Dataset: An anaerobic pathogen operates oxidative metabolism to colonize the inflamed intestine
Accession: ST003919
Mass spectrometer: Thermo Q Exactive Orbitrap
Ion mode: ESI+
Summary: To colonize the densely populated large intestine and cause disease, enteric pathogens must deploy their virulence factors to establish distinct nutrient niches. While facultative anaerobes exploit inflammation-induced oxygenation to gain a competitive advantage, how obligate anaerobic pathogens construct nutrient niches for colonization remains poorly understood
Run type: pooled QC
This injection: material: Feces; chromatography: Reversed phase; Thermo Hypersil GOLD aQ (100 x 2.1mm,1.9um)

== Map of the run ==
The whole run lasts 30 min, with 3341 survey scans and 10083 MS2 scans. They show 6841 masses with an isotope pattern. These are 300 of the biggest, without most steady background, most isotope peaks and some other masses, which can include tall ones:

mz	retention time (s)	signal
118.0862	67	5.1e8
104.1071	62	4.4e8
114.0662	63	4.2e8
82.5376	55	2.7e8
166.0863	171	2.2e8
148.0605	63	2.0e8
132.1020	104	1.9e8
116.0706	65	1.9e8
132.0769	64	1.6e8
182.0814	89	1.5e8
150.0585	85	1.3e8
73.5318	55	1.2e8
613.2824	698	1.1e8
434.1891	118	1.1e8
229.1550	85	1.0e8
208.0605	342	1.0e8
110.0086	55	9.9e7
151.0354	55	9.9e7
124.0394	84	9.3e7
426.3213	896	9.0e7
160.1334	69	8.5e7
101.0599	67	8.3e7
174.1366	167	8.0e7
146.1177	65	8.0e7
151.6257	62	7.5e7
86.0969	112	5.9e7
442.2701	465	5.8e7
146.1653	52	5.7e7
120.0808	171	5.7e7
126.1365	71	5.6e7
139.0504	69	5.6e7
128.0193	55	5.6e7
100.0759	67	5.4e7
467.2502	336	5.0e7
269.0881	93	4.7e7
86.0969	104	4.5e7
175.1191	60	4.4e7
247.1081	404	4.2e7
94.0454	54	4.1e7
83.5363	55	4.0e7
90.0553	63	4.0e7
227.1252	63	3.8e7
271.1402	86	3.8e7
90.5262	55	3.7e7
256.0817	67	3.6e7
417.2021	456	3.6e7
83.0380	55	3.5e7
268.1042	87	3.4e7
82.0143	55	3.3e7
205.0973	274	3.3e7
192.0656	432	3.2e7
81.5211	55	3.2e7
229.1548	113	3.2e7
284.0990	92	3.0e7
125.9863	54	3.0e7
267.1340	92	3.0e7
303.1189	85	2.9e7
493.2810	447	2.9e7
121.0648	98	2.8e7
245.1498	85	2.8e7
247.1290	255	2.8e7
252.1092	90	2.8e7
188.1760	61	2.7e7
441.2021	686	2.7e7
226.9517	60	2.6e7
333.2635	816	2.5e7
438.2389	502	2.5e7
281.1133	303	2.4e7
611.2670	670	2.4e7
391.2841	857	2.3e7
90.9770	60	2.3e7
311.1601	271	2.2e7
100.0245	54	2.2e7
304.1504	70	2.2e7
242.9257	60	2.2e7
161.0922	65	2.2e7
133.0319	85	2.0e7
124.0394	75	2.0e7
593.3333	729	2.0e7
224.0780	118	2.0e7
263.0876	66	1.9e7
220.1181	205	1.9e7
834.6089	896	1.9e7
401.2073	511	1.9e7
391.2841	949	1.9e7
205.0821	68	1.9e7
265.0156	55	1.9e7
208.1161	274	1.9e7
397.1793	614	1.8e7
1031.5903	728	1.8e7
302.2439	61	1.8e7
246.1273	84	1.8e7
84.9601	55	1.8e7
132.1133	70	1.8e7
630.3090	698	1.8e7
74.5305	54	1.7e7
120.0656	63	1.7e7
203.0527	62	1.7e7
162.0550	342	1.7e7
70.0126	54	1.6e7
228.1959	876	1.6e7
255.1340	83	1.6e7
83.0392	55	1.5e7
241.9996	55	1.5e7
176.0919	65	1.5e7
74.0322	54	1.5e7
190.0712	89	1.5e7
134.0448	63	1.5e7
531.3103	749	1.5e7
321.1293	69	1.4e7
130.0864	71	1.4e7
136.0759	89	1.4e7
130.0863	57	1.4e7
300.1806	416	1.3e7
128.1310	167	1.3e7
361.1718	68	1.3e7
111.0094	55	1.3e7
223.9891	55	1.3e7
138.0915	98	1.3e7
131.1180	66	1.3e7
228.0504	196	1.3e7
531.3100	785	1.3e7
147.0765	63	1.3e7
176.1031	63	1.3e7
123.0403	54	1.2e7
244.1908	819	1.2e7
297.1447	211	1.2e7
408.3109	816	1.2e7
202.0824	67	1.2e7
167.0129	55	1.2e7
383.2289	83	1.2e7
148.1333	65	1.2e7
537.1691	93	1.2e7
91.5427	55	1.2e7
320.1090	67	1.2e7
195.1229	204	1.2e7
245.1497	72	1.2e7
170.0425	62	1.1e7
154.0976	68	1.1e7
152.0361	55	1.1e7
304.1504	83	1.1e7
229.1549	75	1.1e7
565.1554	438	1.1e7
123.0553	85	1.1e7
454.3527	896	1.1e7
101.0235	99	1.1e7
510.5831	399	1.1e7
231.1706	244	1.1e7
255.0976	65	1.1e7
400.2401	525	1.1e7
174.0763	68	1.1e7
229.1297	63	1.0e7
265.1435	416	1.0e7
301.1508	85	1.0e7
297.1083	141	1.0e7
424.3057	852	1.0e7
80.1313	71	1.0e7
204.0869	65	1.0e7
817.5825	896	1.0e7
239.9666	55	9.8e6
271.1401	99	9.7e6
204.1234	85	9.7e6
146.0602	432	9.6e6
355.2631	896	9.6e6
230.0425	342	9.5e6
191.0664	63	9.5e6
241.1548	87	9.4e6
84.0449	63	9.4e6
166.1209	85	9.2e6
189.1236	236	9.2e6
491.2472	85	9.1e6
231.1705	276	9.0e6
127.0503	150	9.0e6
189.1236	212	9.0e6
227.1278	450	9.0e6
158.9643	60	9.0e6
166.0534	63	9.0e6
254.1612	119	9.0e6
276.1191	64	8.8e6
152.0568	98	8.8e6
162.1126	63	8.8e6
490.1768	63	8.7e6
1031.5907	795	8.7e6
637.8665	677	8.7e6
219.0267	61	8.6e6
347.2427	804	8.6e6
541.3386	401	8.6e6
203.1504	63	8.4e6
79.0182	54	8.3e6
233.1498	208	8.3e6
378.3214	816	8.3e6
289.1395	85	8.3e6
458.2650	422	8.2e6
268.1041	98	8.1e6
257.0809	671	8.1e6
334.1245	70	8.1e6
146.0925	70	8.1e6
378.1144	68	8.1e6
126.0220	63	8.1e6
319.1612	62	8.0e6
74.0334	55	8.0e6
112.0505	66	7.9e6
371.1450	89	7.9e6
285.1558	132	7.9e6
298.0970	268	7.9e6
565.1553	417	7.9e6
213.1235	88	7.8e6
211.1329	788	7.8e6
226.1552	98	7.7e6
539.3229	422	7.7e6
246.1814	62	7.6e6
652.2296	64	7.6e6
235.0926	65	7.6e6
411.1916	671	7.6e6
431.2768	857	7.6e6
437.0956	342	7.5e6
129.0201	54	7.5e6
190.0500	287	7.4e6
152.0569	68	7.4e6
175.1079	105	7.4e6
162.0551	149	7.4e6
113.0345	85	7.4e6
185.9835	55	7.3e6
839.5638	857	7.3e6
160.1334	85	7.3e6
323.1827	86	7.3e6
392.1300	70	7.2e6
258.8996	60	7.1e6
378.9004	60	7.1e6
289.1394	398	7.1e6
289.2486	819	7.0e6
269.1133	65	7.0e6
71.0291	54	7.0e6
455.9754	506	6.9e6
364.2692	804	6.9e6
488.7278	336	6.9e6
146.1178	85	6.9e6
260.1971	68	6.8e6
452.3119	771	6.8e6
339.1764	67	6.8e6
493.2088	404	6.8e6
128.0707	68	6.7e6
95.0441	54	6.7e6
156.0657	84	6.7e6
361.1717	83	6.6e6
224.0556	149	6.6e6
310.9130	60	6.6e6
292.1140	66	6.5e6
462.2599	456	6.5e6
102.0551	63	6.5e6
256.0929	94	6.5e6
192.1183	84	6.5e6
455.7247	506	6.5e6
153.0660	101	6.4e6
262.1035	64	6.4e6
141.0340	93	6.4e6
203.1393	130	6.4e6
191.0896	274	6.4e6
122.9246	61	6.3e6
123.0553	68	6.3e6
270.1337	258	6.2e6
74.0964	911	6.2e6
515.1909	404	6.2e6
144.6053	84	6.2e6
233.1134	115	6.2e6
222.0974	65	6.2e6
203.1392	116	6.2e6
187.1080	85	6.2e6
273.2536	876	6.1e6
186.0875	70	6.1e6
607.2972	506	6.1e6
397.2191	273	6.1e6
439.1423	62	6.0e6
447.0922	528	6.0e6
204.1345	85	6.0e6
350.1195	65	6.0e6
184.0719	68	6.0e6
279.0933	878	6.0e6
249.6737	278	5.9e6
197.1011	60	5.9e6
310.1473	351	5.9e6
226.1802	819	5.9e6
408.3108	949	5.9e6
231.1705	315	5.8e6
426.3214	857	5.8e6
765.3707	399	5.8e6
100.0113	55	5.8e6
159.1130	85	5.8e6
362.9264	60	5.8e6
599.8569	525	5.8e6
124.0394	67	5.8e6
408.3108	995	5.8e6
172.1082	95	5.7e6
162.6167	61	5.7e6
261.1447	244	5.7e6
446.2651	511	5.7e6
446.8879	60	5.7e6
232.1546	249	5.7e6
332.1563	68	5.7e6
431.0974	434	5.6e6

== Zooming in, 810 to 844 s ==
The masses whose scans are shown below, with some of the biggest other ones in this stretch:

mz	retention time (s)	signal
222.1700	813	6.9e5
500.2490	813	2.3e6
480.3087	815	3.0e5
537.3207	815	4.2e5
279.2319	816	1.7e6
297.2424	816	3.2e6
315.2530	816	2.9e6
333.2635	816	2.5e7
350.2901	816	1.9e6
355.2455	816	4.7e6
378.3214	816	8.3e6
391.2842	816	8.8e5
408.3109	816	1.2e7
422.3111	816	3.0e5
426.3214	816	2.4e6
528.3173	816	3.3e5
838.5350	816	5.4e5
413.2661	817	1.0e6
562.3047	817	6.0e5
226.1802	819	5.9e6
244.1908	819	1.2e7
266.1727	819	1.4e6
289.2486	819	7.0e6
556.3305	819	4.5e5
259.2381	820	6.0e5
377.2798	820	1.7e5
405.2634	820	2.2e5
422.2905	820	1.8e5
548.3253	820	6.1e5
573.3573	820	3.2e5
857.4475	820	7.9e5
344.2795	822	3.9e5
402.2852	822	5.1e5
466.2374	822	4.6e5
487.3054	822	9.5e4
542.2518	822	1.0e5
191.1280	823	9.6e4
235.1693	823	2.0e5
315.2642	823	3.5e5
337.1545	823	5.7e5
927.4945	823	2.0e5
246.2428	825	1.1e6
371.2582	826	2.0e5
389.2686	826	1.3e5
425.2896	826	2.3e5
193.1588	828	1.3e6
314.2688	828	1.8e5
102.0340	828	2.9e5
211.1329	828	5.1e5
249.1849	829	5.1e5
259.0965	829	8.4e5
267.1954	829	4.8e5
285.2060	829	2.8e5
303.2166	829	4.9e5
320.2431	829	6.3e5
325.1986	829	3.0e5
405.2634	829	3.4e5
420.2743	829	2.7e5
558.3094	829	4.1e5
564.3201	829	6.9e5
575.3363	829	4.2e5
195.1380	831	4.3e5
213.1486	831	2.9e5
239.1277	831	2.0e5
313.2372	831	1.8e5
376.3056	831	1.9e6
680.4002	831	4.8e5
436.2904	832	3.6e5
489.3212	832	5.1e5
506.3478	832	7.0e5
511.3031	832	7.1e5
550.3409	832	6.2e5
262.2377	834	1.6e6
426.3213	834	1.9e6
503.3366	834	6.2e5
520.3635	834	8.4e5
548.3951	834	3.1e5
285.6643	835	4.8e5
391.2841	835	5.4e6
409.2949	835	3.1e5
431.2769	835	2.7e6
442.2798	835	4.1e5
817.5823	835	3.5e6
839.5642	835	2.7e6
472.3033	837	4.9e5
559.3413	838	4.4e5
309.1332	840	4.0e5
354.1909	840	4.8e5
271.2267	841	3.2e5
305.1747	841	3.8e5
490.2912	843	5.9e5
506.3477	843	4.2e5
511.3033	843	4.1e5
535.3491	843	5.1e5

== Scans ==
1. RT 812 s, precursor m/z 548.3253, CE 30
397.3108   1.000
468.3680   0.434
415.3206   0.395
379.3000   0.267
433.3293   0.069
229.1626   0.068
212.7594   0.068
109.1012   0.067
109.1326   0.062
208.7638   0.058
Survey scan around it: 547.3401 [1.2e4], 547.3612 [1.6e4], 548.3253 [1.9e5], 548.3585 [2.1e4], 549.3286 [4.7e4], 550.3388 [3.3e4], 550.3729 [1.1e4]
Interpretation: The ion is C27H50NO8S+.

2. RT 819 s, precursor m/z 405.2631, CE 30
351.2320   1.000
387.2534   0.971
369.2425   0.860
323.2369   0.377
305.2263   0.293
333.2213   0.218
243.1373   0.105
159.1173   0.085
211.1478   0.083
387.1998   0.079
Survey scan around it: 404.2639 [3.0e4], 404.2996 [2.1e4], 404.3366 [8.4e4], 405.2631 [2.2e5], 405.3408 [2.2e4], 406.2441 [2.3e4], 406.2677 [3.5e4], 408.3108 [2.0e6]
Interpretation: [M+H]+ of C24H36O5. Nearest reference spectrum 3a-7,12-diketo-cholanic-acid, CC(CCC(=O)O)C1CCC2C3C(=O)CC4CC(O)CCC4(C)C3CC(=O)C12C; the fit is partial, so an isomer is as likely. Compound class: Steroids and steroid derivatives.
Peak assignments: m/z 159.1173 C12H15+; m/z 211.1478 C16H19+; m/z 243.1373 C16H19O2+; m/z 305.2263 C23H29+; m/z 323.2369 C23H31O+; m/z 333.2213 C24H29O+; m/z 351.2320 C24H31O2+; m/z 369.2425 C24H33O3+; m/z 387.2534 C24H35O4+

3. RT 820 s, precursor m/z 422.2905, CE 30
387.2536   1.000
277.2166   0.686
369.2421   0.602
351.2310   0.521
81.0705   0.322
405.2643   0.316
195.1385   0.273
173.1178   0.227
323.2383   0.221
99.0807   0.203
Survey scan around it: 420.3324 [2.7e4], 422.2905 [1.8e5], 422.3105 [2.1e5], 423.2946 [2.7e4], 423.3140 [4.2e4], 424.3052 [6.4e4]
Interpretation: Elutes with scan 2, and together they fit one molecule, C24H36O5, as [M+H]+ there and [M+NH4]+ here. So this ion is probably C24H40NO5+.
Peak assignments: m/z 81.0705 C6H9+; m/z 99.0807 C6H11O+; m/z 173.1178 C9H17O3+; m/z 195.1385 C12H19O2+; m/z 277.2166 C18H29O2+; m/z 323.2383 C23H31O+; m/z 369.2421 C24H33O3+; m/z 387.2536 C24H35O4+; m/z 405.2643 C24H37O5+
Candidates for C24H36O5 [M+NH4]+, with the chance of each: 8% 3a-7,12-diketo-cholanic-acid, CC(CCC(=O)O)C1CCC2C3C(=O)CC4CC(O)CCC4(C)C3CC(=O)C12C; 4% 3alpha,11-Dihydroxy-12-oxo-5beta-chol-9(11)-en-24-oic Acid, CC(CCC(=O)O)C1CCC2C3CCC4CC(O)CCC4(C)C3=C(O)C(=O)C12C; 88% other

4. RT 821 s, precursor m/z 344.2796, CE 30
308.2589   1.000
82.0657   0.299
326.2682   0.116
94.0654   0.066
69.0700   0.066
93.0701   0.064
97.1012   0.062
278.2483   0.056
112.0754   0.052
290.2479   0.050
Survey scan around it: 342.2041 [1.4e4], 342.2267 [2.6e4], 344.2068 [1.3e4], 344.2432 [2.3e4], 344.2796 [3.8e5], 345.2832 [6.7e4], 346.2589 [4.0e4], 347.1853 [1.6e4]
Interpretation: The ion is C19H38NO4+. Confidence 1.00.
Peak assignments: m/z 69.0700 C5H9+; m/z 82.0657 C5H8N+; m/z 93.0701 C7H9+; m/z 94.0654 C6H8N+; m/z 97.1012 C7H13+; m/z 112.0754 C6H10NO+; m/z 278.2483 C18H32NO+; m/z 290.2479 C19H32NO+; m/z 308.2589 C19H34NO2+

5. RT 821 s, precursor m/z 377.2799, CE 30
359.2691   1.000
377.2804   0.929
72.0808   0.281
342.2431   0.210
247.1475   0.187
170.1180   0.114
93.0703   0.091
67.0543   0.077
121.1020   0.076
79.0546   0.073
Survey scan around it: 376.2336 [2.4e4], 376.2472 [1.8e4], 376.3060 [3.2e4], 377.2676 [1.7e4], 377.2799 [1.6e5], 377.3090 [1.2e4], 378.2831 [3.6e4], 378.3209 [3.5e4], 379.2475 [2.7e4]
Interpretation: The ion is C22H37N2O3+. Confidence 1.00.
Peak assignments: m/z 67.0543 C5H7+; m/z 72.0808 C4H10N+; m/z 79.0546 C6H7+; m/z 93.0703 C7H9+; m/z 121.1020 C9H13+; m/z 170.1180 C9H16NO2+; m/z 342.2431 C22H32NO2+; m/z 359.2691 C22H35N2O2+; m/z 377.2804 C22H37N2O3+ (precursor)

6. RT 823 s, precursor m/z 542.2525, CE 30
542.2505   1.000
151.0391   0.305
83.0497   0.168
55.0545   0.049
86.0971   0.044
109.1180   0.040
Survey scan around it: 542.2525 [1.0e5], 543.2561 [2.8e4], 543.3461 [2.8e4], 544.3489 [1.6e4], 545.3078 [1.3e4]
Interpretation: Low-mass fragments fit 83.0497 C5H7O+, 55.0545 C4H7+.

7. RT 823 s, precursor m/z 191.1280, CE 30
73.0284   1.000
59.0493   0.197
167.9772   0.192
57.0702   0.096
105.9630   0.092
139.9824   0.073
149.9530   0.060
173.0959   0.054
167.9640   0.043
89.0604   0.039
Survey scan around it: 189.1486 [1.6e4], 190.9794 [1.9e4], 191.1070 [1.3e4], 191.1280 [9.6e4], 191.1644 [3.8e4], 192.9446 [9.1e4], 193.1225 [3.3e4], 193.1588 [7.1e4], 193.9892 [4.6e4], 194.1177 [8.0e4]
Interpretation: Likely formula C9H18O4 ([M+H]+, ion C9H19O4+). Confidence 0.74.
Peak assignments: m/z 57.0702 C4H9+; m/z 59.0493 C3H7O+; m/z 73.0284 C3H5O2+
Candidates for C9H18O4 [M+H]+, with the chance of each: 13% 2-(2-butoxyethoxy)ethyl formate, CCCCOCCOCCOC=O; 87% other

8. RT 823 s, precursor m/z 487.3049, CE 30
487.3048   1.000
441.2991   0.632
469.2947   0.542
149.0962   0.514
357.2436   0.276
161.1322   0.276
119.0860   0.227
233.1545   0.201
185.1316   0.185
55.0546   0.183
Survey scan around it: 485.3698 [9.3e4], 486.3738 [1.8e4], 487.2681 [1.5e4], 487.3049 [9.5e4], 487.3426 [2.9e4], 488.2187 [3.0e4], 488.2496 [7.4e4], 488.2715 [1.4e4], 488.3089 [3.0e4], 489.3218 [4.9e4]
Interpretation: Tentative composition C29H43O6+. Confidence 0.86.
Peak assignments: m/z 55.0546 C4H7+; m/z 119.0860 C9H11+; m/z 149.0962 C10H13O+; m/z 161.1322 C12H17+; m/z 233.1545 C15H21O2+; m/z 357.2436 C23H33O3+; m/z 441.2991 C28H41O4+; m/z 469.2947 C29H41O5+; m/z 487.3048 C29H43O6+ (precursor)

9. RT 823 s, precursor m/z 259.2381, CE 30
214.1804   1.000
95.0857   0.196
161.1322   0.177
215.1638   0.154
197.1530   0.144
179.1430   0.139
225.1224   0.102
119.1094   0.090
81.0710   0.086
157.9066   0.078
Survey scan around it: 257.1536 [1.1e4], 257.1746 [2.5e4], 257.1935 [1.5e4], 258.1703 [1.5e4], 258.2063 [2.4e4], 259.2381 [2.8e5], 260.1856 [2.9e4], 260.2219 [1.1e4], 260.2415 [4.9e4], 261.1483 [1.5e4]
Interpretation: Tentative composition C14H31N2O2+. A better scan would help confirm this. Confidence 0.71.
Peak assignments: m/z 95.0857 C7H11+; m/z 214.1804 C12H24NO2+

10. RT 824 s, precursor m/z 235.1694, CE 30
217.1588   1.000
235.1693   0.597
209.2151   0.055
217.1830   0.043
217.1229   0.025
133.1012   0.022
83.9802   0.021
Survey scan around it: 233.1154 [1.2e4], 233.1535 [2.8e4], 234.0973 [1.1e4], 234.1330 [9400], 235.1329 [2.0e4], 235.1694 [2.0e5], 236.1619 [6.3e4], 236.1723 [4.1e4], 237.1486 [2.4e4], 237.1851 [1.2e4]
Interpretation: The ion is C15H23O2+. Confidence 0.97.
Peak assignments: m/z 217.1588 C15H21O+; m/z 235.1693 C15H23O2+ (precursor)

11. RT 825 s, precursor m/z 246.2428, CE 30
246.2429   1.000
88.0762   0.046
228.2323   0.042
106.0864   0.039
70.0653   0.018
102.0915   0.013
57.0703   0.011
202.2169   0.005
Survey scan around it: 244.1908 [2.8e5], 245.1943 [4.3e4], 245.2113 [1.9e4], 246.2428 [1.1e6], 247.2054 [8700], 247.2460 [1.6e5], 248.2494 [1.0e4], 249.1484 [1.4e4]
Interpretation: The ion is C14H32NO2+. Confidence 1.00.
Peak assignments: m/z 57.0703 C4H9+; m/z 202.2169 C12H28NO+; m/z 228.2323 C14H30NO+; m/z 246.2429 C14H32NO2+ (precursor)

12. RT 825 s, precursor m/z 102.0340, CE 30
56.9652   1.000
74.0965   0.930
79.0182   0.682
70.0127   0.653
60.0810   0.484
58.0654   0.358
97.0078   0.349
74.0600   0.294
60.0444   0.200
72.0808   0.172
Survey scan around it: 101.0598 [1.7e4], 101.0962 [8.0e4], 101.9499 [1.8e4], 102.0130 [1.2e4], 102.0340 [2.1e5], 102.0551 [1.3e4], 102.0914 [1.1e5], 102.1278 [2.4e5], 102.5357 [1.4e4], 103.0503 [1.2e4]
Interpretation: No annotation. The spectrum may be mixed.

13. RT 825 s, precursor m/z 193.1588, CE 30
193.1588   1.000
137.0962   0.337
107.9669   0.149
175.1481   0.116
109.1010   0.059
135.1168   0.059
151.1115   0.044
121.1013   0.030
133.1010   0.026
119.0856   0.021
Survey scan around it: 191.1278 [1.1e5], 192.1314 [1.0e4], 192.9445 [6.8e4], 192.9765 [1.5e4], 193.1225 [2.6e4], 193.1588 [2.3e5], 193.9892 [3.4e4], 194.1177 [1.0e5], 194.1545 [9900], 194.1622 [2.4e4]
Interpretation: Likely formula C13H20O ([M+H]+, ion C13H21O+). Confidence 0.78.
Peak assignments: m/z 109.1010 C8H13+; m/z 119.0856 C9H11+; m/z 121.1013 C9H13+; m/z 133.1010 C10H13+; m/z 135.1168 C10H15+; m/z 137.0962 C9H13O+; m/z 151.1115 C10H15O+; m/z 175.1481 C13H19+; m/z 193.1588 C13H21O+ (precursor)
Candidates for C13H20O [M+H]+, with the chance of each: 28% Ionone, CC(=O)C=CC1C(C)=CCCC1(C)C; 4% 3,5,5-trimethyl-6-(2-methylprop-1-enyl)cyclohex-3-en-1-one, CC(C)=CC1C(=O)CC(C)=CC1(C)C; 68% other

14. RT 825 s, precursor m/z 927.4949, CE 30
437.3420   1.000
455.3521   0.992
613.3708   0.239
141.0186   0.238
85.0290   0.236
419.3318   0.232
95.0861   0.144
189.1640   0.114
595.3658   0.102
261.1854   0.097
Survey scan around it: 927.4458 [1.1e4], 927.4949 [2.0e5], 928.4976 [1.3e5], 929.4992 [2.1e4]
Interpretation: Likely formula C47H74O18 ([M+H]+, ion C47H75O18+). Confidence 0.97. Class: Prenol lipids.
Peak assignments: m/z 85.0290 C4H5O2+; m/z 95.0861 C7H11+; m/z 141.0186 C6H5O4+; m/z 189.1640 C14H21+; m/z 261.1854 C17H25O2+; m/z 419.3318 C30H43O+; m/z 437.3420 C30H45O2+; m/z 455.3521 C30H47O3+

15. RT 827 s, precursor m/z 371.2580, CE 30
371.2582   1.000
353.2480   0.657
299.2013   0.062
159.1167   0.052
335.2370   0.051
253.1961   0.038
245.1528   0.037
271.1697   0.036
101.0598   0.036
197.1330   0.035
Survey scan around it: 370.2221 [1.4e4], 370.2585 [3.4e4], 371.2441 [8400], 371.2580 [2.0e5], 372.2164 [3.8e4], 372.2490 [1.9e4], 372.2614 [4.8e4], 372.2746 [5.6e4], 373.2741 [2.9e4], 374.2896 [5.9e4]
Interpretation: Level 3: related to the [M+H-2H2O]+ ion of cholic acid, CC(CCC(=O)O)C1CCC2C3C(O)CC4CC(O)CCC4(C)C3CC(O)C12C, with -H2 (-2.0157 Da). Ion formula C24H35O3+. The formula is firmer than the structure.
Peak assignments: m/z 101.0598 C5H9O2+; m/z 159.1167 C12H15+; m/z 197.1330 C15H17+; m/z 253.1961 C19H25+; m/z 271.1697 C18H23O2+; m/z 335.2370 C24H31O+; m/z 353.2480 C24H33O2+; m/z 371.2582 C24H35O3+ (precursor)

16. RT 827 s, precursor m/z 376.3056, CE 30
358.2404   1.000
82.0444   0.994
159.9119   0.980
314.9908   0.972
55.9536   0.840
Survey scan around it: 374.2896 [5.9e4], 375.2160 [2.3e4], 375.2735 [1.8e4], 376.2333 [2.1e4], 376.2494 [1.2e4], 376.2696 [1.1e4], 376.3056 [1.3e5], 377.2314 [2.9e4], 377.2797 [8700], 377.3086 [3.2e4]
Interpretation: Tentative composition C20H42NO5+. A better scan would help confirm this. Much of the strong signal is not assigned to this ion.

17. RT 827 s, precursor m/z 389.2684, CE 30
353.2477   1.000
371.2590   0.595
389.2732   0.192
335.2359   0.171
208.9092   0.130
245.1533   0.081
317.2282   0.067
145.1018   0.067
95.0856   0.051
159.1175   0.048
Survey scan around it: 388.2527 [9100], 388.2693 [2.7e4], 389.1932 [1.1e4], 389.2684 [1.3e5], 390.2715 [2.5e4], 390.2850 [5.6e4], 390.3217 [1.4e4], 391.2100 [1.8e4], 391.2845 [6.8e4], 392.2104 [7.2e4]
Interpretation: The ion is C24H37O4+. Confidence 1.00. Class: Steroids and steroid derivatives.
Peak assignments: m/z 95.0856 C7H11+; m/z 145.1018 C11H13+; m/z 159.1175 C12H15+; m/z 245.1533 C16H21O2+; m/z 353.2477 C24H33O2+; m/z 371.2590 C24H35O3+; m/z 389.2732 C24H37O4+ (precursor)

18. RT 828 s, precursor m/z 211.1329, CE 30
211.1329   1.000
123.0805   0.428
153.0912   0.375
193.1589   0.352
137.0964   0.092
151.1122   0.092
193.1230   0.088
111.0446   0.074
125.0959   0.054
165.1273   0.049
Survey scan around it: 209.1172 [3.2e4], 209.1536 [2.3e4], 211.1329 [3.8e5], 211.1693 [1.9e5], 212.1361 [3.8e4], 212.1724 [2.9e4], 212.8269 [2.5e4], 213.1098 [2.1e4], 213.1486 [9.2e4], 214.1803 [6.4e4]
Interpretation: Likely formula C12H18O3 ([M+H]+, ion C12H19O3+). Confidence 0.79.
Peak assignments: m/z 111.0446 C6H7O2+; m/z 123.0805 C8H11O+; m/z 125.0959 C8H13O+; m/z 137.0964 C9H13O+; m/z 151.1122 C10H15O+; m/z 153.0912 C9H13O2+; m/z 165.1273 C11H17O+; m/z 193.1230 C12H17O2+; m/z 211.1329 C12H19O3+ (precursor)

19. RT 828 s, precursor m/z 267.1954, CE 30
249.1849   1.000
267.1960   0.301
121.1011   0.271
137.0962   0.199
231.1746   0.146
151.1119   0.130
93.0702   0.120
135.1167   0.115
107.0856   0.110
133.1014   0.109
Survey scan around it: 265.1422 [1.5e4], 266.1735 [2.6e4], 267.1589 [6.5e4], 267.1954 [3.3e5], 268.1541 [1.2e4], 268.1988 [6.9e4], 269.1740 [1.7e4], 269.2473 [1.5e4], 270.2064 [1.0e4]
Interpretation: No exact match. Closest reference: FA 18:2;O3 ([M+H-2H2O]+ 293.2111), shifted by -26.0157 (-C2H2). That gives C16H27O3+. The link is tentative.
Peak assignments: m/z 93.0702 C7H9+; m/z 107.0856 C8H11+; m/z 121.1011 C9H13+; m/z 133.1014 C10H13+; m/z 135.1167 C10H15+; m/z 137.0962 C9H13O+; m/z 151.1119 C10H15O+; m/z 231.1746 C16H23O+; m/z 249.1849 C16H25O2+; m/z 267.1960 C16H27O3+ (precursor)

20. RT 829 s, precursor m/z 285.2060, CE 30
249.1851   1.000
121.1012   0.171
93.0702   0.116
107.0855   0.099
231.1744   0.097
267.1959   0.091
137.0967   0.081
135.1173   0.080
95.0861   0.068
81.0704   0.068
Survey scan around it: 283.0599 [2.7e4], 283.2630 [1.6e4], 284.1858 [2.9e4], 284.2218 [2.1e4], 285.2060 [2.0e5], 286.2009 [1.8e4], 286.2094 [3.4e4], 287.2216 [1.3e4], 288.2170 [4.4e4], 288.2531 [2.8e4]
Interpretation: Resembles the [M+H-H2O]+ spectrum of FA 18:2;O3 (m/z 311.2217); the precursor differs by -C2H2. That gives C16H29O4+. The link is tentative.
Peak assignments: m/z 81.0704 C6H9+; m/z 93.0702 C7H9+; m/z 95.0861 C7H11+; m/z 107.0855 C8H11+; m/z 121.1012 C9H13+; m/z 135.1173 C10H15+; m/z 137.0967 C9H13O+; m/z 231.1744 C16H23O+; m/z 249.1851 C16H25O2+; m/z 267.1959 C16H27O3+

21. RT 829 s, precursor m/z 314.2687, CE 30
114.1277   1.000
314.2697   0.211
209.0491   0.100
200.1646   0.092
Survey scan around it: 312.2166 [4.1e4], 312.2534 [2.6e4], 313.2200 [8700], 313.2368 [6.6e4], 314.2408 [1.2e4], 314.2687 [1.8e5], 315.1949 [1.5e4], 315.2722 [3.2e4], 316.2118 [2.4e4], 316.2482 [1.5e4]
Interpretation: Tentative composition C18H36NO3+. Confidence 0.89.
Peak assignments: m/z 114.1277 C7H16N+; m/z 200.1646 C11H22NO2+; m/z 314.2697 C18H36NO3+ (precursor)

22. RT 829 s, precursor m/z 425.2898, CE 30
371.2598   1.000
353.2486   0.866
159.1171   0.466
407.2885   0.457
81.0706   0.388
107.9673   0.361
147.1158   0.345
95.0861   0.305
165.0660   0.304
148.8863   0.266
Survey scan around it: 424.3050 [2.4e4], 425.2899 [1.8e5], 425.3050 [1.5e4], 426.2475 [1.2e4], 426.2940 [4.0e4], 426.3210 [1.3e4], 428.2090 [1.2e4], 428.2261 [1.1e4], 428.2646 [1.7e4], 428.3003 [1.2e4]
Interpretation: The ion is C24H41O6+.

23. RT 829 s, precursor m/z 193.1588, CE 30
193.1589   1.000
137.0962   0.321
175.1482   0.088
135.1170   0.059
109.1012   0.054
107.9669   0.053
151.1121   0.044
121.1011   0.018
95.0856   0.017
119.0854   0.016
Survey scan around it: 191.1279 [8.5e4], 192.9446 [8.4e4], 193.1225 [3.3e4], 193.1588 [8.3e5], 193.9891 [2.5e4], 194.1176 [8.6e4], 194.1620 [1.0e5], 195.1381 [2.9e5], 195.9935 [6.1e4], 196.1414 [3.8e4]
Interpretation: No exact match. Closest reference: Cashmeran, CC1C(C)(C)C2=C(C(=O)CCC2)C1(C)C ([M+H]+ 207.1743), shifted by -14.0157 (-CH2). Formula C13H20O, [M+H]+. Likely change: one CH2 fewer (demethylated form or lower homolog). The scaffold is a hypothesis.
Peak assignments: m/z 95.0856 C7H11+; m/z 109.1012 C8H13+; m/z 119.0854 C9H11+; m/z 121.1011 C9H13+; m/z 135.1170 C10H15+; m/z 137.0962 C9H13O+; m/z 151.1121 C10H15O+; m/z 175.1482 C13H19+; m/z 193.1589 C13H21O+ (precursor)

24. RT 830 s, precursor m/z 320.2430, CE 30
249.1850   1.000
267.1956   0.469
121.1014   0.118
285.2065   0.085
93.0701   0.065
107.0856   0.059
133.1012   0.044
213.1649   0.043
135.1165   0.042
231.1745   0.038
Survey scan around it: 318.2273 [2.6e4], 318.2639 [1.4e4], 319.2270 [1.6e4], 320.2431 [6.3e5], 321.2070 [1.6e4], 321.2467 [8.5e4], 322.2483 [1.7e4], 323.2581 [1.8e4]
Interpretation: Likely formula C16H30O5 ([M+NH4]+, ion C16H34NO5+). Confidence 0.97.
Peak assignments: m/z 93.0701 C7H9+; m/z 107.0856 C8H11+; m/z 121.1014 C9H13+; m/z 133.1012 C10H13+; m/z 135.1165 C10H15+; m/z 249.1850 C16H25O2+; m/z 267.1956 C16H27O3+; m/z 285.2065 C16H29O4+

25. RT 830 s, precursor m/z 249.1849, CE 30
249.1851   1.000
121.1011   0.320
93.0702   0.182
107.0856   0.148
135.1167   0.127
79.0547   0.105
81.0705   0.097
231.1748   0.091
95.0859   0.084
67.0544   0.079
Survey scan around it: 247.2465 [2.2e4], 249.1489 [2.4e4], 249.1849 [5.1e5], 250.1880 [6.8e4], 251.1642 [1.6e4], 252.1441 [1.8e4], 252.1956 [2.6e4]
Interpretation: Comes out with scan 24, which has this ion among its fragments, so it may be a piece broken off in the ion source. From this scan alone: The ion is C16H25O2+. Confidence 1.00.
Peak assignments: m/z 67.0544 C5H7+; m/z 79.0547 C6H7+; m/z 81.0705 C6H9+; m/z 93.0702 C7H9+; m/z 95.0859 C7H11+; m/z 107.0856 C8H11+; m/z 121.1011 C9H13+; m/z 135.1167 C10H15+; m/z 231.1748 C16H23O+; m/z 249.1851 C16H25O2+ (precursor)

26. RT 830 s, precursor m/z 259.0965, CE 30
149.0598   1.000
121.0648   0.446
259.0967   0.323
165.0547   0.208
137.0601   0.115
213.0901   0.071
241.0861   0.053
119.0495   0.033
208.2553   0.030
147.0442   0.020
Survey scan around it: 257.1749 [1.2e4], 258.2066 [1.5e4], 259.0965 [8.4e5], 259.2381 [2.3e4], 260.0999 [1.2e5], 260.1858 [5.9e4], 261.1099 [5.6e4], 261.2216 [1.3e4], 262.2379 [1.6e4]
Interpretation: The ion is C15H15O4+. Confidence 1.00. Class: Stilbenes.
Peak assignments: m/z 121.0648 C8H9O+; m/z 137.0601 C8H9O2+; m/z 149.0598 C9H9O2+; m/z 165.0547 C9H9O3+; m/z 241.0861 C15H13O3+; m/z 259.0967 C15H15O4+ (precursor)

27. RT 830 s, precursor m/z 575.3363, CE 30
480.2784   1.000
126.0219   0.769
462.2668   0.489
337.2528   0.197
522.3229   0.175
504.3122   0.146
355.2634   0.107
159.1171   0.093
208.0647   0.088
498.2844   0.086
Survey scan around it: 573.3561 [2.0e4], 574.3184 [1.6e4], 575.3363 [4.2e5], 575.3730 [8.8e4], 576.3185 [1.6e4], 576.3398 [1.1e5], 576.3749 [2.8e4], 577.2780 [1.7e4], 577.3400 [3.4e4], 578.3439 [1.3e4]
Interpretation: Likely formula C28H47NO8S ([M+NH4]+, ion C28H51N2O8S+). Confidence 0.98. Class: Steroids and steroid derivatives.
Peak assignments: m/z 126.0219 C2H8NO3S+; m/z 159.1171 C12H15+; m/z 208.0647 C7H14NO4S+; m/z 337.2528 C16H37N2O3S+; m/z 462.2668 C26H40NO4S+; m/z 480.2784 C26H42NO5S+

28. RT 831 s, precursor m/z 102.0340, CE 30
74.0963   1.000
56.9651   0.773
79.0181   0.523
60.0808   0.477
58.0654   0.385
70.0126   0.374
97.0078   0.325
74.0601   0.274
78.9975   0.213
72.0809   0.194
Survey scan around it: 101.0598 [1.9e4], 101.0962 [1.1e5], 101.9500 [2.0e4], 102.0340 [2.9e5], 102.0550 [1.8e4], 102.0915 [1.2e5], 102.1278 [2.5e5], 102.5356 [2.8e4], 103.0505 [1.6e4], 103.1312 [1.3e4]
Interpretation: No confident match or formula. The spectrum may be mixed.

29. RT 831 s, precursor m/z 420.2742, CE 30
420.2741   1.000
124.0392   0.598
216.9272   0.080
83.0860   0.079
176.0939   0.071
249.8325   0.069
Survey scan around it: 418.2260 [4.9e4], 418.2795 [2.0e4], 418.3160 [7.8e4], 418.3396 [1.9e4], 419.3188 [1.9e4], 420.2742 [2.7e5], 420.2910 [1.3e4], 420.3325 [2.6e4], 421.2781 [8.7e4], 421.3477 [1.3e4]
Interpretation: Tentative composition C24H38NO5+. Confidence 0.71.
Peak assignments: m/z 83.0860 C6H11+; m/z 124.0392 C6H6NO2+; m/z 420.2741 C24H38NO5+ (precursor)

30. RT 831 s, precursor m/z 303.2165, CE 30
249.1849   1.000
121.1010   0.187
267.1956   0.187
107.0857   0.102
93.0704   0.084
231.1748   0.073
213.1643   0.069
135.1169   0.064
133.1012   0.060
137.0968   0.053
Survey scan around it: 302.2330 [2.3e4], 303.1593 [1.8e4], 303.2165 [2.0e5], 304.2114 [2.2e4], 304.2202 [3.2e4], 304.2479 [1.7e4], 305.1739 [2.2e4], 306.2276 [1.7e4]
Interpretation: Elutes with scan 24, and together they fit one molecule, C16H30O5, as [M+NH4]+ there and [M+H]+ here. So this ion is probably C16H31O5+.
Peak assignments: m/z 93.0704 C7H9+; m/z 107.0857 C8H11+; m/z 121.1010 C9H13+; m/z 133.1012 C10H13+; m/z 135.1169 C10H15+; m/z 137.0968 C9H13O+; m/z 213.1643 C16H21+; m/z 231.1748 C16H23O+; m/z 249.1849 C16H25O2+; m/z 267.1956 C16H27O3+

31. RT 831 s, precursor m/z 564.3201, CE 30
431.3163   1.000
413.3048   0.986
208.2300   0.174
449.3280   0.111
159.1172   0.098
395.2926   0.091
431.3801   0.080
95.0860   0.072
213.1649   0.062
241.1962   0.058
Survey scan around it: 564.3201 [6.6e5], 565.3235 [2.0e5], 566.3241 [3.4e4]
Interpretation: Likely formula C27H46O9S ([M+NH4]+, ion C27H50NO9S+).

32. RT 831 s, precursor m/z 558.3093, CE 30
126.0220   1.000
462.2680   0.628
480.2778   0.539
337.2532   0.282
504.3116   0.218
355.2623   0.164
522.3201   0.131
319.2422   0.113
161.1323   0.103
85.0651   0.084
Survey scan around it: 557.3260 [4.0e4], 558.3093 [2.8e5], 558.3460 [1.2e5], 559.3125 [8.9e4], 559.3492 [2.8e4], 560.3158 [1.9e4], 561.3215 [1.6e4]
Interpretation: Comes out with scan 27, and the two masses fit one molecule, C28H47NO8S, as [M+NH4]+ there and [M+H]+ here. The ion is then C28H48NO8S+.
Peak assignments: m/z 85.0651 C5H9O+; m/z 126.0220 C2H8NO3S+; m/z 161.1323 C12H17+; m/z 462.2680 C26H40NO4S+; m/z 480.2778 C26H42NO5S+

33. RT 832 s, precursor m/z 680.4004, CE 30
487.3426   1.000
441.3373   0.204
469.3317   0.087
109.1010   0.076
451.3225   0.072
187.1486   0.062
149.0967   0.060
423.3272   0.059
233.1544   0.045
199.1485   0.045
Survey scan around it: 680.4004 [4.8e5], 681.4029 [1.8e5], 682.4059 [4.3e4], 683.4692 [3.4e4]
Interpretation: Likely formula C36H54O11 ([M+NH4]+, ion C36H58NO11+). Confidence 0.95.
Peak assignments: m/z 109.1010 C8H13+; m/z 149.0967 C10H13O+; m/z 187.1486 C14H19+; m/z 199.1485 C15H19+; m/z 233.1544 C15H21O2+; m/z 423.3272 C29H43O2+; m/z 441.3373 C29H45O3+; m/z 451.3225 C30H43O3+; m/z 469.3317 C30H45O4+; m/z 487.3426 C30H47O5+

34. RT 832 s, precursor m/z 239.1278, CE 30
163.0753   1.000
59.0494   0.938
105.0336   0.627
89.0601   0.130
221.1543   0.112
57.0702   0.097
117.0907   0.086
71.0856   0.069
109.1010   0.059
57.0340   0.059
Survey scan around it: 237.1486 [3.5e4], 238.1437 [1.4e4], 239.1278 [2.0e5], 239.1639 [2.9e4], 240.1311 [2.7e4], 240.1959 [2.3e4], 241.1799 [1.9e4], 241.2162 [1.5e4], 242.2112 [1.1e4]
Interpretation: Likely formula C13H18O4 ([M+H]+, ion C13H19O4+). Confidence 0.96.
Peak assignments: m/z 57.0340 C3H5O+; m/z 57.0702 C4H9+; m/z 59.0494 C3H7O+; m/z 71.0856 C5H11+; m/z 89.0601 C4H9O2+; m/z 105.0336 C7H5O+; m/z 109.1010 C8H13+; m/z 117.0907 C6H13O2+; m/z 163.0753 C10H11O2+
Candidates for C13H18O4 [M+H]+, with the chance of each: 14% 2-[2-(2-methoxyethoxy)ethoxy]-1-phenylethanone, COCCOCCOCC(=O)c1ccccc1; 9% 1-(2-hydroxypropoxy)propan-2-yl benzoate, CC(O)COCC(C)OC(=O)c1ccccc1; 77% other

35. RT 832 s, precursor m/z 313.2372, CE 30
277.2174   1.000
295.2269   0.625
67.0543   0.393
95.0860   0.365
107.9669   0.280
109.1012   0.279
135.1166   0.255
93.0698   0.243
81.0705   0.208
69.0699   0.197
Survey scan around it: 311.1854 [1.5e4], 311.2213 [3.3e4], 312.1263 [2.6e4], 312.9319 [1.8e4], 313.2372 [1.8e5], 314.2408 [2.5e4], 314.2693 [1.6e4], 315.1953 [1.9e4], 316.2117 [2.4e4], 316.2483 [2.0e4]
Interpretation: The ion is C18H33O4+. Confidence 1.00. Class: Fatty Acyls.
Peak assignments: m/z 67.0543 C5H7+; m/z 69.0699 C5H9+; m/z 81.0705 C6H9+; m/z 93.0698 C7H9+; m/z 95.0860 C7H11+; m/z 109.1012 C8H13+; m/z 135.1166 C10H15+; m/z 277.2174 C18H29O2+; m/z 295.2269 C18H31O3+

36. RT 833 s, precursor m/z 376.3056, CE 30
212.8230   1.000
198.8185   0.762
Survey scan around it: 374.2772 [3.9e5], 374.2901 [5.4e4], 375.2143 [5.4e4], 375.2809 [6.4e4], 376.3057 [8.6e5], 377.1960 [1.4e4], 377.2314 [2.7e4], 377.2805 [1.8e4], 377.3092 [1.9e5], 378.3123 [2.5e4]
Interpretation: Tentative composition C20H42NO5+. A better scan would help confirm this.

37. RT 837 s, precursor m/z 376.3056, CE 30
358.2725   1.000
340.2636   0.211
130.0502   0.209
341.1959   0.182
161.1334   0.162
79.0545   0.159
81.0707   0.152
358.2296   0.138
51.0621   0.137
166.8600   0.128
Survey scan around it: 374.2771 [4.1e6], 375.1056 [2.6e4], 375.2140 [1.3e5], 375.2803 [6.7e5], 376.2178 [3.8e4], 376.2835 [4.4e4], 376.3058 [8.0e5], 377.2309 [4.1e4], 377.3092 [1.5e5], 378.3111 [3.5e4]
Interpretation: Tentative composition C20H42NO5+. Confidence 0.79.
Peak assignments: m/z 79.0545 C6H7+; m/z 81.0707 C6H9+; m/z 130.0502 C5H8NO3+; m/z 161.1334 C12H17+
Candidates for C20H38O5 [M+NH4]+, with the chance of each: 10% 13,14-dihydro Prostaglandin F1-alpha, CCCCCC(O)CCC1C(O)CC(O)C1CCCCCCC(=O)O; 90% other

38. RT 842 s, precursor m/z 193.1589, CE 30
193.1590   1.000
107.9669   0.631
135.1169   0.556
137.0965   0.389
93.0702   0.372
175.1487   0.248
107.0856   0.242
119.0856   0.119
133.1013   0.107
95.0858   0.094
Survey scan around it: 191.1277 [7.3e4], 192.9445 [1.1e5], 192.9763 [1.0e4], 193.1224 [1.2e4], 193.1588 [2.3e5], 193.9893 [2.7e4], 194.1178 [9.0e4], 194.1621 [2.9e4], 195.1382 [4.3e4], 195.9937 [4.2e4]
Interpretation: The ion is C13H21O+. Confidence 1.00.
Peak assignments: m/z 93.0702 C7H9+; m/z 95.0858 C7H11+; m/z 107.0856 C8H11+; m/z 119.0856 C9H11+; m/z 133.1013 C10H13+; m/z 135.1169 C10H15+; m/z 137.0965 C9H13O+; m/z 175.1487 C13H19+

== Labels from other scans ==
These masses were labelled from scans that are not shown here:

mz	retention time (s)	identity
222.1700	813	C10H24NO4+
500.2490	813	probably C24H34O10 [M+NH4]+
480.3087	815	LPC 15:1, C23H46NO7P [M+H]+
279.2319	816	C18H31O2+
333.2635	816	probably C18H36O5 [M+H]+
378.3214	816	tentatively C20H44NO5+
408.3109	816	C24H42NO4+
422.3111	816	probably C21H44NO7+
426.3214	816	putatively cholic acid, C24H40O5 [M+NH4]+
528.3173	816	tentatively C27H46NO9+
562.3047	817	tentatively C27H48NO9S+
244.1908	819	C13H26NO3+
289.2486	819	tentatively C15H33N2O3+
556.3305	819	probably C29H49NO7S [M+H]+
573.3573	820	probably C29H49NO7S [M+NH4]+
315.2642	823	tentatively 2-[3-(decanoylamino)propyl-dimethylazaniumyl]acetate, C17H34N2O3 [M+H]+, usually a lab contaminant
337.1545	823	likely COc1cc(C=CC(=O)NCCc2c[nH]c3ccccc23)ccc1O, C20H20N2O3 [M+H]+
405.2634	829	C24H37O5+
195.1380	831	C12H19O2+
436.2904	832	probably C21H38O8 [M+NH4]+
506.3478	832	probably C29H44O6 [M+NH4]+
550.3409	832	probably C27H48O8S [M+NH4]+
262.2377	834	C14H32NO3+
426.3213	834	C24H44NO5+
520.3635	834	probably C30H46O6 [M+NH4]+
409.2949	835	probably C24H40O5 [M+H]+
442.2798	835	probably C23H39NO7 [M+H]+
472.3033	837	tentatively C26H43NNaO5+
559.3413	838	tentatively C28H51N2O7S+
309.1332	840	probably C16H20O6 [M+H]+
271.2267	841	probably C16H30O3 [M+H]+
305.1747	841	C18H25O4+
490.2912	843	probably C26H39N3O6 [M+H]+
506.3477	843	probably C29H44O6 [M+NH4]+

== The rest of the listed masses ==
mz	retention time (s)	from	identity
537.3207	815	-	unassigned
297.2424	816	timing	probably [M+H-2H2O]+ of the molecule that gives 333.2635 (C18H36O5)
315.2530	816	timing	probably [M+H-H2O]+ of the molecule that gives 333.2635 (C18H36O5)
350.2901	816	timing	probably [M+NH4]+ of the molecule that gives 333.2635 (C18H36O5)
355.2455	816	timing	probably [M+Na]+ of the molecule that gives 333.2635 (C18H36O5)
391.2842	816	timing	probably [M+H-H2O]+ of the molecule that gives 426.3214 (putatively cholic acid)
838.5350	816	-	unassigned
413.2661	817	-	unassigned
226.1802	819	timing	probably [M+H-H2O]+ of the molecule that gives 244.1908 (C13H25NO3)
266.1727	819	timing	probably [M+Na]+ of the molecule that gives 244.1908 (C13H25NO3)
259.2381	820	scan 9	tentatively C14H31N2O2+
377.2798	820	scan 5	C22H37N2O3+
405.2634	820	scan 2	tentatively 3a-7,12-diketo-cholanic-acid or an isomer, C24H36O5 [M+H]+
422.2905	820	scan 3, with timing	probably [M+NH4]+ of the molecule that gives 405.2634 (tentatively 3a-7,12-diketo-cholanic-acid or an isomer)
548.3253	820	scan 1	probably C27H50NO8S+
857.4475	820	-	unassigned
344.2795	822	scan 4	C19H38NO4+
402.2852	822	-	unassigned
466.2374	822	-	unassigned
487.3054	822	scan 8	tentatively C29H43O6+
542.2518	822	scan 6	unassigned
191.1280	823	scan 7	probably C9H18O4 [M+H]+
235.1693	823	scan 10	C15H23O2+
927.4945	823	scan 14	probably C47H74O18 [M+H]+
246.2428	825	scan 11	C14H32NO2+
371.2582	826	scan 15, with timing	C24H35O3+, probably an in-source fragment of the molecule that gives 389.2686 (C24H37O4+)
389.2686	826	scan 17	C24H37O4+
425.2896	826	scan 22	probably C24H41O6+
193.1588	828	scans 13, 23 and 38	probably C13H20O [M+H]+
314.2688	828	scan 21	tentatively C18H36NO3+
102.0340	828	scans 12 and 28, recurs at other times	unassigned (perhaps background, or a peak's tail)
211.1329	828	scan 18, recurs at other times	probably C12H18O3 [M+H]+ (perhaps background, or a peak's tail)
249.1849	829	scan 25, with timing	C16H25O2+, probably an in-source fragment of the molecule that gives 320.2431 (C16H30O5)
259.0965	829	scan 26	C15H15O4+
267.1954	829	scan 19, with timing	probably [M+H-2H2O]+ of the molecule that gives 320.2431 (C16H30O5)
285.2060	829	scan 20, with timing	probably [M+H-H2O]+ of the molecule that gives 320.2431 (C16H30O5)
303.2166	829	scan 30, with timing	probably [M+H]+ of the molecule that gives 320.2431 (C16H30O5)
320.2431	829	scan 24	probably C16H30O5 [M+NH4]+
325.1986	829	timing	probably [M+Na]+ of the molecule that gives 320.2431 (C16H30O5)
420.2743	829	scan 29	tentatively C24H38NO5+
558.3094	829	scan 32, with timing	probably [M+H]+ of the molecule that gives 575.3363 (C28H47NO8S)
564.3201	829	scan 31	probably C27H46O9S [M+NH4]+
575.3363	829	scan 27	probably C28H47NO8S [M+NH4]+
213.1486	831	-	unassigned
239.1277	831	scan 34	probably C13H18O4 [M+H]+
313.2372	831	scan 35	C18H33O4+
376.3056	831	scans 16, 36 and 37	tentatively C20H42NO5+ (the spectrum may be mixed)
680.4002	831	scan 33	probably C36H54O11 [M+NH4]+
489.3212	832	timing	probably [M+H]+ of the molecule that gives 506.3478 (C29H44O6)
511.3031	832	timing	probably [M+Na]+ of the molecule that gives 506.3478 (C29H44O6)
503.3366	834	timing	probably [M+H]+ of the molecule that gives 520.3635 (C30H46O6)
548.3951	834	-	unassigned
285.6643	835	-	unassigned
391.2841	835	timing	probably [M+H-H2O]+ of the molecule that gives 426.3213 (C24H40O5)
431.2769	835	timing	probably [M+Na]+ of the molecule that gives 409.2949 (C24H40O5)
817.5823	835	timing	probably [2M+H]+ of the molecule that gives 409.2949 (C24H40O5)
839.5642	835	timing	probably [2M+Na]+ of the molecule that gives 409.2949 (C24H40O5)
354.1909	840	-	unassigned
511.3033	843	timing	probably [M+Na]+ of the molecule that gives 506.3477 (C29H44O6)
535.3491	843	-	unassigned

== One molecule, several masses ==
- At 816 s, 2 masses probably come from one molecule, putatively cholic acid (C24H40O5): 426.3214 [M+NH4]+ and 391.2842 [M+H-H2O]+.
- At 816 s, 5 masses probably come from one molecule, C18H36O5: 333.2635 [M+H]+, 355.2455 [M+Na]+, 350.2901 [M+NH4]+, 315.2530 [M+H-H2O]+ and 297.2424 [M+H-2H2O]+.
- At 819 s, 3 masses probably come from one molecule, C13H25NO3: 244.1908 [M+H]+, 266.1727 [M+Na]+ and 226.1802 [M+H-H2O]+.
- At 820 s, 2 masses probably come from one molecule, tentatively 3a-7,12-diketo-cholanic-acid or an isomer (C24H36O5): 405.2634 [M+H]+ and 422.2905 [M+NH4]+.
- At 829 s, 6 masses probably come from one molecule, C16H30O5: 320.2431 [M+NH4]+, 303.2166 [M+H]+, 325.1986 [M+Na]+, 285.2060 [M+H-H2O]+, 267.1954 [M+H-2H2O]+ and 249.1849 fragment.
- At 829 s, 2 masses probably come from one molecule, C28H47NO8S: 575.3363 [M+NH4]+ and 558.3094 [M+H]+.
- At 832 s, 3 masses probably come from one molecule, C29H44O6: 506.3478 [M+NH4]+, 489.3212 [M+H]+ and 511.3031 [M+Na]+.
- At 834 s, 2 masses probably come from one molecule, C30H46O6: 520.3635 [M+NH4]+ and 503.3366 [M+H]+.
- At 834 s, 2 masses probably come from one molecule, C24H40O5: 426.3213 [M+NH4]+ and 391.2841 [M+H-H2O]+.
- At 835 s, 4 masses probably come from one molecule, C24H40O5: 409.2949 [M+H]+, 431.2769 [M+Na]+, 817.5823 [2M+H]+ and 839.5642 [2M+Na]+.
- At 843 s, 2 masses probably come from one molecule, C29H44O6: 506.3477 [M+NH4]+ and 511.3033 [M+Na]+.